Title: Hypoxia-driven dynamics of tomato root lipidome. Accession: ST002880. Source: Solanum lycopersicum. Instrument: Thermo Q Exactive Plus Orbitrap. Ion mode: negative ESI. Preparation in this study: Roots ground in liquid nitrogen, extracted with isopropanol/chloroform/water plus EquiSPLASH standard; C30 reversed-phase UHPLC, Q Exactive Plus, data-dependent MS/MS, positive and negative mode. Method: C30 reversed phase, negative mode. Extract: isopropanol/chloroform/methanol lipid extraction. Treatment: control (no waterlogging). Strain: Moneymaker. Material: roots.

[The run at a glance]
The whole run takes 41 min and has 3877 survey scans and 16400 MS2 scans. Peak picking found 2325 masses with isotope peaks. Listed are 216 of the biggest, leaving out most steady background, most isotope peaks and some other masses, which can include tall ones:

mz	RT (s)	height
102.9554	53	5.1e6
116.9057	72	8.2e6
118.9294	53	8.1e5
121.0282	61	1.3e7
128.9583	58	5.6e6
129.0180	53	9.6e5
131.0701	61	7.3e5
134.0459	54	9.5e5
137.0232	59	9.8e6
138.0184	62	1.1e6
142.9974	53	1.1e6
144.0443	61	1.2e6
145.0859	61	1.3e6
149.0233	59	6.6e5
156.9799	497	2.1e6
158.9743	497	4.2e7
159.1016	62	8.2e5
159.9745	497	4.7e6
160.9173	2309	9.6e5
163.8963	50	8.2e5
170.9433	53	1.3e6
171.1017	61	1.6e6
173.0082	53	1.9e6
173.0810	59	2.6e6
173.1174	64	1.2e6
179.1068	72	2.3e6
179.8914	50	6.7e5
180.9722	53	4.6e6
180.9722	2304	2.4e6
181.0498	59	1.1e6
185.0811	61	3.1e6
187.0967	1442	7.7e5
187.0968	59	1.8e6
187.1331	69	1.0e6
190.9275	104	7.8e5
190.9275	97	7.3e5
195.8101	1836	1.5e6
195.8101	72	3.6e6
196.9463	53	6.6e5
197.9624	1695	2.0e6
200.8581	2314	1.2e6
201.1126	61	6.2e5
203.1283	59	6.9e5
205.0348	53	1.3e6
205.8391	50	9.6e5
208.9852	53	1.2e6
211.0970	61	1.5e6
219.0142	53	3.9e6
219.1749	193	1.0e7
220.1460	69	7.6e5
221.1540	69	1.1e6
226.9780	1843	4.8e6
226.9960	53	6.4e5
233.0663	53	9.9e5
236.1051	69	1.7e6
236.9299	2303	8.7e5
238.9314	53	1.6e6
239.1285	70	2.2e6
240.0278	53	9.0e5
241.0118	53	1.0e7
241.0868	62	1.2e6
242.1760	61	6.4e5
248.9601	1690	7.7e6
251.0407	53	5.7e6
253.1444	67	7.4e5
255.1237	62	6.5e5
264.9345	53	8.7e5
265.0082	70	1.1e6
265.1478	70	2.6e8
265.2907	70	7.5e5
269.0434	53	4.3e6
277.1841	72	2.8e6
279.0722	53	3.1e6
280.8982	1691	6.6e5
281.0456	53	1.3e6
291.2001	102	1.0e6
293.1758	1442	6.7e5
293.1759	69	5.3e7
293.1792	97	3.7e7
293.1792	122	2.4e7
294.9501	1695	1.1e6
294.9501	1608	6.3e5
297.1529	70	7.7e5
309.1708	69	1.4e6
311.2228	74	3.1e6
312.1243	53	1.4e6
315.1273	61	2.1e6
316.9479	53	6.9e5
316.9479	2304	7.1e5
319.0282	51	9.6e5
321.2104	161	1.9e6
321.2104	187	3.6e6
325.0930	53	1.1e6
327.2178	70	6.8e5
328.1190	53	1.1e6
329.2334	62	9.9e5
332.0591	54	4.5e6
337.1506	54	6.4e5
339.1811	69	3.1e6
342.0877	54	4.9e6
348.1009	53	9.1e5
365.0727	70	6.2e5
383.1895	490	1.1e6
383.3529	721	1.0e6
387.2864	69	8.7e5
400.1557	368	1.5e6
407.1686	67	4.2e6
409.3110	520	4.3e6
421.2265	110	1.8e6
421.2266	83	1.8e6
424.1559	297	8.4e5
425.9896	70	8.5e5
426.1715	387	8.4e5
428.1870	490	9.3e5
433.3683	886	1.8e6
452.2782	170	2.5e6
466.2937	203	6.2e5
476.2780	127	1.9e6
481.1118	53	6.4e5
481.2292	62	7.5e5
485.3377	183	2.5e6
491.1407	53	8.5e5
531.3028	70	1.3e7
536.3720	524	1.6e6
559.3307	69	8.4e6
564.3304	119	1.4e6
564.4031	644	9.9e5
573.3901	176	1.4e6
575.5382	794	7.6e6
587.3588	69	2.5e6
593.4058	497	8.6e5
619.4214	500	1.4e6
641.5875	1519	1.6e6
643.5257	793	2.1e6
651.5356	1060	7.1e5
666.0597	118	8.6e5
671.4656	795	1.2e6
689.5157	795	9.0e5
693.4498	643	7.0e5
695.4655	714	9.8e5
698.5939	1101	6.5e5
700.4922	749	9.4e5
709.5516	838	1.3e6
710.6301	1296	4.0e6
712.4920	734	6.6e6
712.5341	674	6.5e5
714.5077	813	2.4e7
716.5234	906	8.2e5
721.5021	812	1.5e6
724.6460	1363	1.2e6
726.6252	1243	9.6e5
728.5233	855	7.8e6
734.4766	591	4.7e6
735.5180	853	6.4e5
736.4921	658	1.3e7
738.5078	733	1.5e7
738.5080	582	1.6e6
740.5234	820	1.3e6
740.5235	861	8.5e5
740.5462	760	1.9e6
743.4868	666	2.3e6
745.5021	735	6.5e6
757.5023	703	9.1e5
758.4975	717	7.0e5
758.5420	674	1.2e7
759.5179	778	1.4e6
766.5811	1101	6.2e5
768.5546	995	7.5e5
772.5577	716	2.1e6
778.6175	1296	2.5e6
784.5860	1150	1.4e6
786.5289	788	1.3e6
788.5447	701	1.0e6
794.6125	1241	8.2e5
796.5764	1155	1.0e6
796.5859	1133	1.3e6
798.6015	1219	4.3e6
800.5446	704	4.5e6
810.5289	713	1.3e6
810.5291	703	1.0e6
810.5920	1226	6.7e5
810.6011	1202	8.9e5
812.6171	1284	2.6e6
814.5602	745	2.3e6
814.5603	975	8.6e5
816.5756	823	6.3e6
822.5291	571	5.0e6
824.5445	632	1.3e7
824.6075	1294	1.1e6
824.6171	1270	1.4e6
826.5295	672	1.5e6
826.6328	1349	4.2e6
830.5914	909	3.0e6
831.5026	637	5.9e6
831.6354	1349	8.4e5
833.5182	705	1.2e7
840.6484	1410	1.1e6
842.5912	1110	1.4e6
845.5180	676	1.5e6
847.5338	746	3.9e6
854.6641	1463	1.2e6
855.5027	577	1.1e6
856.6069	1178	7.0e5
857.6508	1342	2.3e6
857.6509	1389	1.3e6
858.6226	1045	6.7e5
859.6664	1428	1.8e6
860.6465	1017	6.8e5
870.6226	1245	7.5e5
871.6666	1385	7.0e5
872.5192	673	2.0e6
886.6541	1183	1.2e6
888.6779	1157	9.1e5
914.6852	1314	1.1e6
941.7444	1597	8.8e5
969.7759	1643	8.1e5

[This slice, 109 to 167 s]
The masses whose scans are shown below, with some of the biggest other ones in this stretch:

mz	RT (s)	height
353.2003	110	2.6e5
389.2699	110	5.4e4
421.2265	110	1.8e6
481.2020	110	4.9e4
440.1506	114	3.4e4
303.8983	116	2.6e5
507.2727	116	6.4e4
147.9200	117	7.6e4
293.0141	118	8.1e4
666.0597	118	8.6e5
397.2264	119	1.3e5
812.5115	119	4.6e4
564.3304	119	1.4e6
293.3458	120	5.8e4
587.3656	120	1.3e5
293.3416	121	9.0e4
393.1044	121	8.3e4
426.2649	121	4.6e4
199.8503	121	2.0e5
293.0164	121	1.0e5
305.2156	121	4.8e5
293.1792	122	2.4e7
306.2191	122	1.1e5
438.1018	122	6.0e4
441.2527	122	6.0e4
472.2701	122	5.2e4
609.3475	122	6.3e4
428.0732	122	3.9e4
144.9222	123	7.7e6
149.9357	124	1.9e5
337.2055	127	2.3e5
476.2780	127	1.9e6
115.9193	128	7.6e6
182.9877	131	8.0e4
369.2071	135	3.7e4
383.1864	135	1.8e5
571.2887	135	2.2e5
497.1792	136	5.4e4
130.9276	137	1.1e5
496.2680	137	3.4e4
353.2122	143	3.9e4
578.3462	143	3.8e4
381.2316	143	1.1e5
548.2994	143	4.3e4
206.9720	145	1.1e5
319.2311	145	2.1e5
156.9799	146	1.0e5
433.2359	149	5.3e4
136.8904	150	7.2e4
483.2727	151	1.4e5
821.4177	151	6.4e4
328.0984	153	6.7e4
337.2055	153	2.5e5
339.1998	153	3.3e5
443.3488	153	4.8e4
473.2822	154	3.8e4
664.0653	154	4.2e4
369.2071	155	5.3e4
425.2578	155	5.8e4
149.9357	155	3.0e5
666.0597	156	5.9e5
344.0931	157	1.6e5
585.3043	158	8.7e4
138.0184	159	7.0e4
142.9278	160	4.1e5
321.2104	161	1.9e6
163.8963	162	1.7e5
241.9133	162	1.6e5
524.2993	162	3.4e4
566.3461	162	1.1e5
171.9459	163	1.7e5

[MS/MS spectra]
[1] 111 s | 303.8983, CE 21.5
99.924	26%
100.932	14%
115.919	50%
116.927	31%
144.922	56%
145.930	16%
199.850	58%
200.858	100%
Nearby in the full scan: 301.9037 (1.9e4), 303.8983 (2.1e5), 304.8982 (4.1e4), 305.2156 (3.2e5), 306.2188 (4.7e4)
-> Likely inorganic or metal-containing ion.

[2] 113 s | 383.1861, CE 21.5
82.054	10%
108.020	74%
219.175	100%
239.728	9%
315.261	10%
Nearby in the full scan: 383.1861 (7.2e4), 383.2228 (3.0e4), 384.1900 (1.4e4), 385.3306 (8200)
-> Ion formula probably C23H27O5-. A better scan would help confirm this.
Assigned peaks:
- 219.175 C15H23O- (C8H4O4 lost)

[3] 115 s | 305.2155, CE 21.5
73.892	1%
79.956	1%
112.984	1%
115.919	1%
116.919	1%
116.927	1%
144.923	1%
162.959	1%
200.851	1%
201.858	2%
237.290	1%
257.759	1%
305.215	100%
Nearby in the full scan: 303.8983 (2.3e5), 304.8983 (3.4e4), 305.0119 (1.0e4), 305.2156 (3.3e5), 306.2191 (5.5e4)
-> Ion formula C16H33O3S-; adduct and structure open.

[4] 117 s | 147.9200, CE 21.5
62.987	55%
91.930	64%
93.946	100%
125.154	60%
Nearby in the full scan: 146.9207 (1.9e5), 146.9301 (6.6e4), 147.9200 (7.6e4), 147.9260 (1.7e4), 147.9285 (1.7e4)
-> Likely inorganic or metal-containing ion.

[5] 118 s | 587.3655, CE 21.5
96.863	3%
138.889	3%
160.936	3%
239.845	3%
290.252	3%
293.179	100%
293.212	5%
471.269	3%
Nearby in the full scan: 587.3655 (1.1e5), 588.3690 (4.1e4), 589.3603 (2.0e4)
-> Ion formula C28H59O8S2-; adduct and structure open. Likely class: Organic sulfuric acids and derivatives. This ion alone may not settle the call.
Assigned peaks:
- 293.179 C14H29O4S-
- 293.212 C18H29O3-

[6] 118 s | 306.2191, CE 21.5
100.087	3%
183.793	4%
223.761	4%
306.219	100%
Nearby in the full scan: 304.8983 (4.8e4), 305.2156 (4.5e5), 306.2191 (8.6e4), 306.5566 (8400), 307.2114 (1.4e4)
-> Ion formula probably C16H33O3S-. The selected precursor is its M+1 isotope peak.

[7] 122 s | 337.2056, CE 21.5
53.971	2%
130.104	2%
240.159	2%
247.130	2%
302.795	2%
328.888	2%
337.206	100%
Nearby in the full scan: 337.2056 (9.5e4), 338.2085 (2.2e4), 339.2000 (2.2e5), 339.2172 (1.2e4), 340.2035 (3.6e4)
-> Ion formula probably C16H33O5S-. This ion alone may not settle the call.

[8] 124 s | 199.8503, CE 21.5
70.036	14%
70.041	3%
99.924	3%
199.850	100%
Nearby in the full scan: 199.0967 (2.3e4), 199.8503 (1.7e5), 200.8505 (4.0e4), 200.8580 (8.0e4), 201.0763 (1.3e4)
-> Likely inorganic or metal-containing ion. A better scan would help confirm this.

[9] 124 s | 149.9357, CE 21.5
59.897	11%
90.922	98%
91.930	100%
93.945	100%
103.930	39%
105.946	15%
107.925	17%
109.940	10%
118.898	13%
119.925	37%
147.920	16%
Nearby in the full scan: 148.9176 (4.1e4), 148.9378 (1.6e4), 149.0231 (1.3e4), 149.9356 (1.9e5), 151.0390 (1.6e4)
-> Likely inorganic or metal-containing ion.

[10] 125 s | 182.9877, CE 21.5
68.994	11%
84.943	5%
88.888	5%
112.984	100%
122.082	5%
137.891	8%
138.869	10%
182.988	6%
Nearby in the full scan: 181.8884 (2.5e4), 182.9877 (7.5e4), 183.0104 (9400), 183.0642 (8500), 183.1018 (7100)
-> Likely inorganic or metal-containing ion.

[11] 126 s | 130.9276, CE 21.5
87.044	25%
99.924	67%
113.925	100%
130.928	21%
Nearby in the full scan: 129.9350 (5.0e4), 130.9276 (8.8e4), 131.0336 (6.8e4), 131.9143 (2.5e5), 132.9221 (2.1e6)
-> Likely inorganic or metal-containing ion. The spectrum may be mixed.

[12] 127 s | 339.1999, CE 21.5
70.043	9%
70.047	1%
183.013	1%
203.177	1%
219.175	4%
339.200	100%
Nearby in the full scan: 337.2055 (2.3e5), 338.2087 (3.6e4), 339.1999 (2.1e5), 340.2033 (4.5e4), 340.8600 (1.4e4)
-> Ion formula C19H31O3S-; adduct and structure open. A better scan would help confirm this.
Assigned peaks:
- 219.175 C15H23O- (C4H8O2S lost)
- 339.200 C19H31O3S- precursor

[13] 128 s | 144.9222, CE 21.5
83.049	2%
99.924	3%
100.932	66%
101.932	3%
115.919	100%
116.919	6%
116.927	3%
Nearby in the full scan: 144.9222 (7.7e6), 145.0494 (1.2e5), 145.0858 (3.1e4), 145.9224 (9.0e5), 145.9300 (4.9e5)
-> Likely inorganic or metal-containing ion.

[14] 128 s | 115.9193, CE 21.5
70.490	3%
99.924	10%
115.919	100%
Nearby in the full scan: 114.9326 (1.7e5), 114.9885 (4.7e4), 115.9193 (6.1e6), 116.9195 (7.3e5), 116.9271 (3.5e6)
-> Likely inorganic or metal-containing ion. A better scan would help confirm this.

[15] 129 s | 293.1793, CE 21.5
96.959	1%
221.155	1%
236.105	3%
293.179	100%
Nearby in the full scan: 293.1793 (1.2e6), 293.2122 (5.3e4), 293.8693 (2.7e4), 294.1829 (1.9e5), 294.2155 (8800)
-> [M-H]- of C14H30O4S; probably Myristyl sulfate, CCCCCCCCCCCCCCOS(=O)(=O)O or a near isomer.

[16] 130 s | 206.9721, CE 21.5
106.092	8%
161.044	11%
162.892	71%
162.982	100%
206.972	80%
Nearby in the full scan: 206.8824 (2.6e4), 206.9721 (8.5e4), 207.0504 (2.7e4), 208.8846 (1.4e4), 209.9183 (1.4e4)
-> Likely inorganic or metal-containing ion.

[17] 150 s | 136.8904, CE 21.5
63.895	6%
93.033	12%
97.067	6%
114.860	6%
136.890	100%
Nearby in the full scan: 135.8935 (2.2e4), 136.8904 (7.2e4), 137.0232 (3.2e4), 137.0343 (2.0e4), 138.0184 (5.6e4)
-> Likely inorganic or metal-containing ion. A better scan would help confirm this.

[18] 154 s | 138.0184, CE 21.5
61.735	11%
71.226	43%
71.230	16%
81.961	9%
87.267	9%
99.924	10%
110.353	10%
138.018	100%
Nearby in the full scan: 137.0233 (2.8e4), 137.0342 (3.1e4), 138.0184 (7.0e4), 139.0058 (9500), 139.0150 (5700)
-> Likely inorganic or metal-containing ion. A better scan would help confirm this.

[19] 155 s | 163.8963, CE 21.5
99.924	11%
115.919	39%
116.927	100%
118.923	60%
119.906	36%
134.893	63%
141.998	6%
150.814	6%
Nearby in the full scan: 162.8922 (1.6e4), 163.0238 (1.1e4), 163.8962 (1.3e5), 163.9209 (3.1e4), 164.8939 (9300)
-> Likely inorganic or metal-containing ion.

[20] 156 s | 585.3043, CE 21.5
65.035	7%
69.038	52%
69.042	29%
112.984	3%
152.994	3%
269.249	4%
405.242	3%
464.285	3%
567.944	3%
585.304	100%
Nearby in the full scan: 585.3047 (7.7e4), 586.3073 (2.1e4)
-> Ion formula C26H50O12P-; adduct and structure open. A better scan would help confirm this.

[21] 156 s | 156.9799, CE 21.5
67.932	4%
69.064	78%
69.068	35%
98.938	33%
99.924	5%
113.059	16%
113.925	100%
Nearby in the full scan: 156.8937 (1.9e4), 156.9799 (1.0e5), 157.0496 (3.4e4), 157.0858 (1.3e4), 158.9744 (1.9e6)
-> Likely inorganic or metal-containing ion. A better scan would help confirm this.

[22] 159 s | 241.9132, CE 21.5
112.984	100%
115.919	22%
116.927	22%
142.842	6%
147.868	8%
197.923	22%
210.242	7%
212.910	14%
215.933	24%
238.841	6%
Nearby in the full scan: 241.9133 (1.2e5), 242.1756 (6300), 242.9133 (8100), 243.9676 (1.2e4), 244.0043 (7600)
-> Likely inorganic or metal-containing ion.

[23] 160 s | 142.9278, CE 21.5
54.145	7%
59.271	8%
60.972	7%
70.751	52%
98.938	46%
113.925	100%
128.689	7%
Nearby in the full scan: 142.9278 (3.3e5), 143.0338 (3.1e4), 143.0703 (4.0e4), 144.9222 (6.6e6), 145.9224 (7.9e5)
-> Likely inorganic or metal-containing ion. A better scan would help confirm this.

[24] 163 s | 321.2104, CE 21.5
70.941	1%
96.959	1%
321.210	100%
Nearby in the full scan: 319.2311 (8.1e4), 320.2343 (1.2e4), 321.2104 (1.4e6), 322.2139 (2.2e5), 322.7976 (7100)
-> Ion formula probably C16H33O4S-. A better scan would help confirm this.

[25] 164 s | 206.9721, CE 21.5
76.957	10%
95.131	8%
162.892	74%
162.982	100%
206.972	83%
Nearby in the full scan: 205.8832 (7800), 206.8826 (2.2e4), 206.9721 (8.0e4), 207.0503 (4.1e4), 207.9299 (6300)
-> Likely inorganic or metal-containing ion.

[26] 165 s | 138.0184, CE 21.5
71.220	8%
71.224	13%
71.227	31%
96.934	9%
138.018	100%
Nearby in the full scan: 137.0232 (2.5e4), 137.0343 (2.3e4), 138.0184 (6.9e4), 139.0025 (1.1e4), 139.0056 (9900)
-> Likely inorganic or metal-containing ion. A better scan would help confirm this.

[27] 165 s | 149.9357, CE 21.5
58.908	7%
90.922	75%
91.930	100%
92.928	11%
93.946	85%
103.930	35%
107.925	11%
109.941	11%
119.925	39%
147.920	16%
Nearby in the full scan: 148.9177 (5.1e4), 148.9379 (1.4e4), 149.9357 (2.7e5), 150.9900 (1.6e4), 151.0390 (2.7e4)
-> Likely inorganic or metal-containing ion.

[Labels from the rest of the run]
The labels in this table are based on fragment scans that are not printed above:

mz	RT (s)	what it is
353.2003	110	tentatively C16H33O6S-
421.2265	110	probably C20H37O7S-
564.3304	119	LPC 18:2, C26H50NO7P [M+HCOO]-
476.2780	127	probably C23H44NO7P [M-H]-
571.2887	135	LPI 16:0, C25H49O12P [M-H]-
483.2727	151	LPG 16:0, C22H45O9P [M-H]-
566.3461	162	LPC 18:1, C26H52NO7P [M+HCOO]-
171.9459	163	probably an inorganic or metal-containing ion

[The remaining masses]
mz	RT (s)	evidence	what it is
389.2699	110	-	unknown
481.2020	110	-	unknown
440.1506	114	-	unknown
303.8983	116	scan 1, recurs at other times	probably an inorganic or metal-containing ion (perhaps background, or a peak's tail)
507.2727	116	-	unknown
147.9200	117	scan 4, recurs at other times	probably an inorganic or metal-containing ion (perhaps background, or a peak's tail)
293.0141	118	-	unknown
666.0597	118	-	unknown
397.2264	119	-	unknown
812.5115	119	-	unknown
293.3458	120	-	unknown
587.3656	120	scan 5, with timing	probably [2M-H]- of the molecule that gives 293.1792 (likely Myristyl sulfate or an isomer), usually a lab contaminant
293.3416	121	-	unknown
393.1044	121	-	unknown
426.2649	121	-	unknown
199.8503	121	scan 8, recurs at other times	probably an inorganic or metal-containing ion (perhaps background, or a peak's tail)
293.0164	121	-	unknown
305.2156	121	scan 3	probably C16H33O3S-
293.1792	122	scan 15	likely Myristyl sulfate or an isomer, C14H30O4S [M-H]-, usually a lab contaminant
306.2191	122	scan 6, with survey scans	probably an isotope peak of 305.2156
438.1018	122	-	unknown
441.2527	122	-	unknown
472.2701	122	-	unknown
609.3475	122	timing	probably [2M+Na-2H]- of the molecule that gives 293.1792 (likely Myristyl sulfate or an isomer), usually a lab contaminant
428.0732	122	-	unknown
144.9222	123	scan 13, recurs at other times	probably an inorganic or metal-containing ion (perhaps background, or a peak's tail)
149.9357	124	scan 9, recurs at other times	probably an inorganic or metal-containing ion (perhaps background, or a peak's tail)
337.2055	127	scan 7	tentatively C16H33O5S-
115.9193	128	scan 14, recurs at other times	probably an inorganic or metal-containing ion (perhaps background, or a peak's tail)
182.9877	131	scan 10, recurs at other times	probably an inorganic or metal-containing ion (perhaps background, or a peak's tail)
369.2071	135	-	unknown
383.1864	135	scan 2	tentatively C23H27O5-
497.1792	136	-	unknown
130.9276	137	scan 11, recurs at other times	probably an inorganic or metal-containing ion (perhaps background, or a peak's tail)
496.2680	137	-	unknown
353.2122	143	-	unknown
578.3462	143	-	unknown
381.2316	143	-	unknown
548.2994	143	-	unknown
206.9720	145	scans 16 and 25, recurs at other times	probably an inorganic or metal-containing ion (perhaps background, or a peak's tail)
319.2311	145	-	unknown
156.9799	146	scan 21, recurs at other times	probably an inorganic or metal-containing ion (perhaps background, or a peak's tail)
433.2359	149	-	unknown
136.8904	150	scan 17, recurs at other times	probably an inorganic or metal-containing ion (perhaps background, or a peak's tail)
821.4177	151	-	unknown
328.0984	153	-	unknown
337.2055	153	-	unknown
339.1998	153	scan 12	probably C19H31O3S-
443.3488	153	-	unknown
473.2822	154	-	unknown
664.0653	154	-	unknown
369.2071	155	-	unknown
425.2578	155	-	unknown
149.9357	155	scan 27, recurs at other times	probably an inorganic or metal-containing ion (perhaps background, or a peak's tail)
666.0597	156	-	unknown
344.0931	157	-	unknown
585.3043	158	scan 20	probably C26H50O12P-
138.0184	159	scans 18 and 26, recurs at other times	probably an inorganic or metal-containing ion (perhaps background, or a peak's tail)
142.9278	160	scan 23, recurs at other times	probably an inorganic or metal-containing ion (perhaps background, or a peak's tail)
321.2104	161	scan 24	tentatively C16H33O4S-
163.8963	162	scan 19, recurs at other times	probably an inorganic or metal-containing ion (perhaps background, or a peak's tail)
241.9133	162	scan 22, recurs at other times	probably an inorganic or metal-containing ion (perhaps background, or a peak's tail)
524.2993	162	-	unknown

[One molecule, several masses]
- At 122 s, 3 masses probably come from one molecule, likely Myristyl sulfate or an isomer (C14H30O4S), usually a lab contaminant: 293.1792 [M-H]-, 587.3656 [2M-H]- and 609.3475 [2M+Na-2H]-.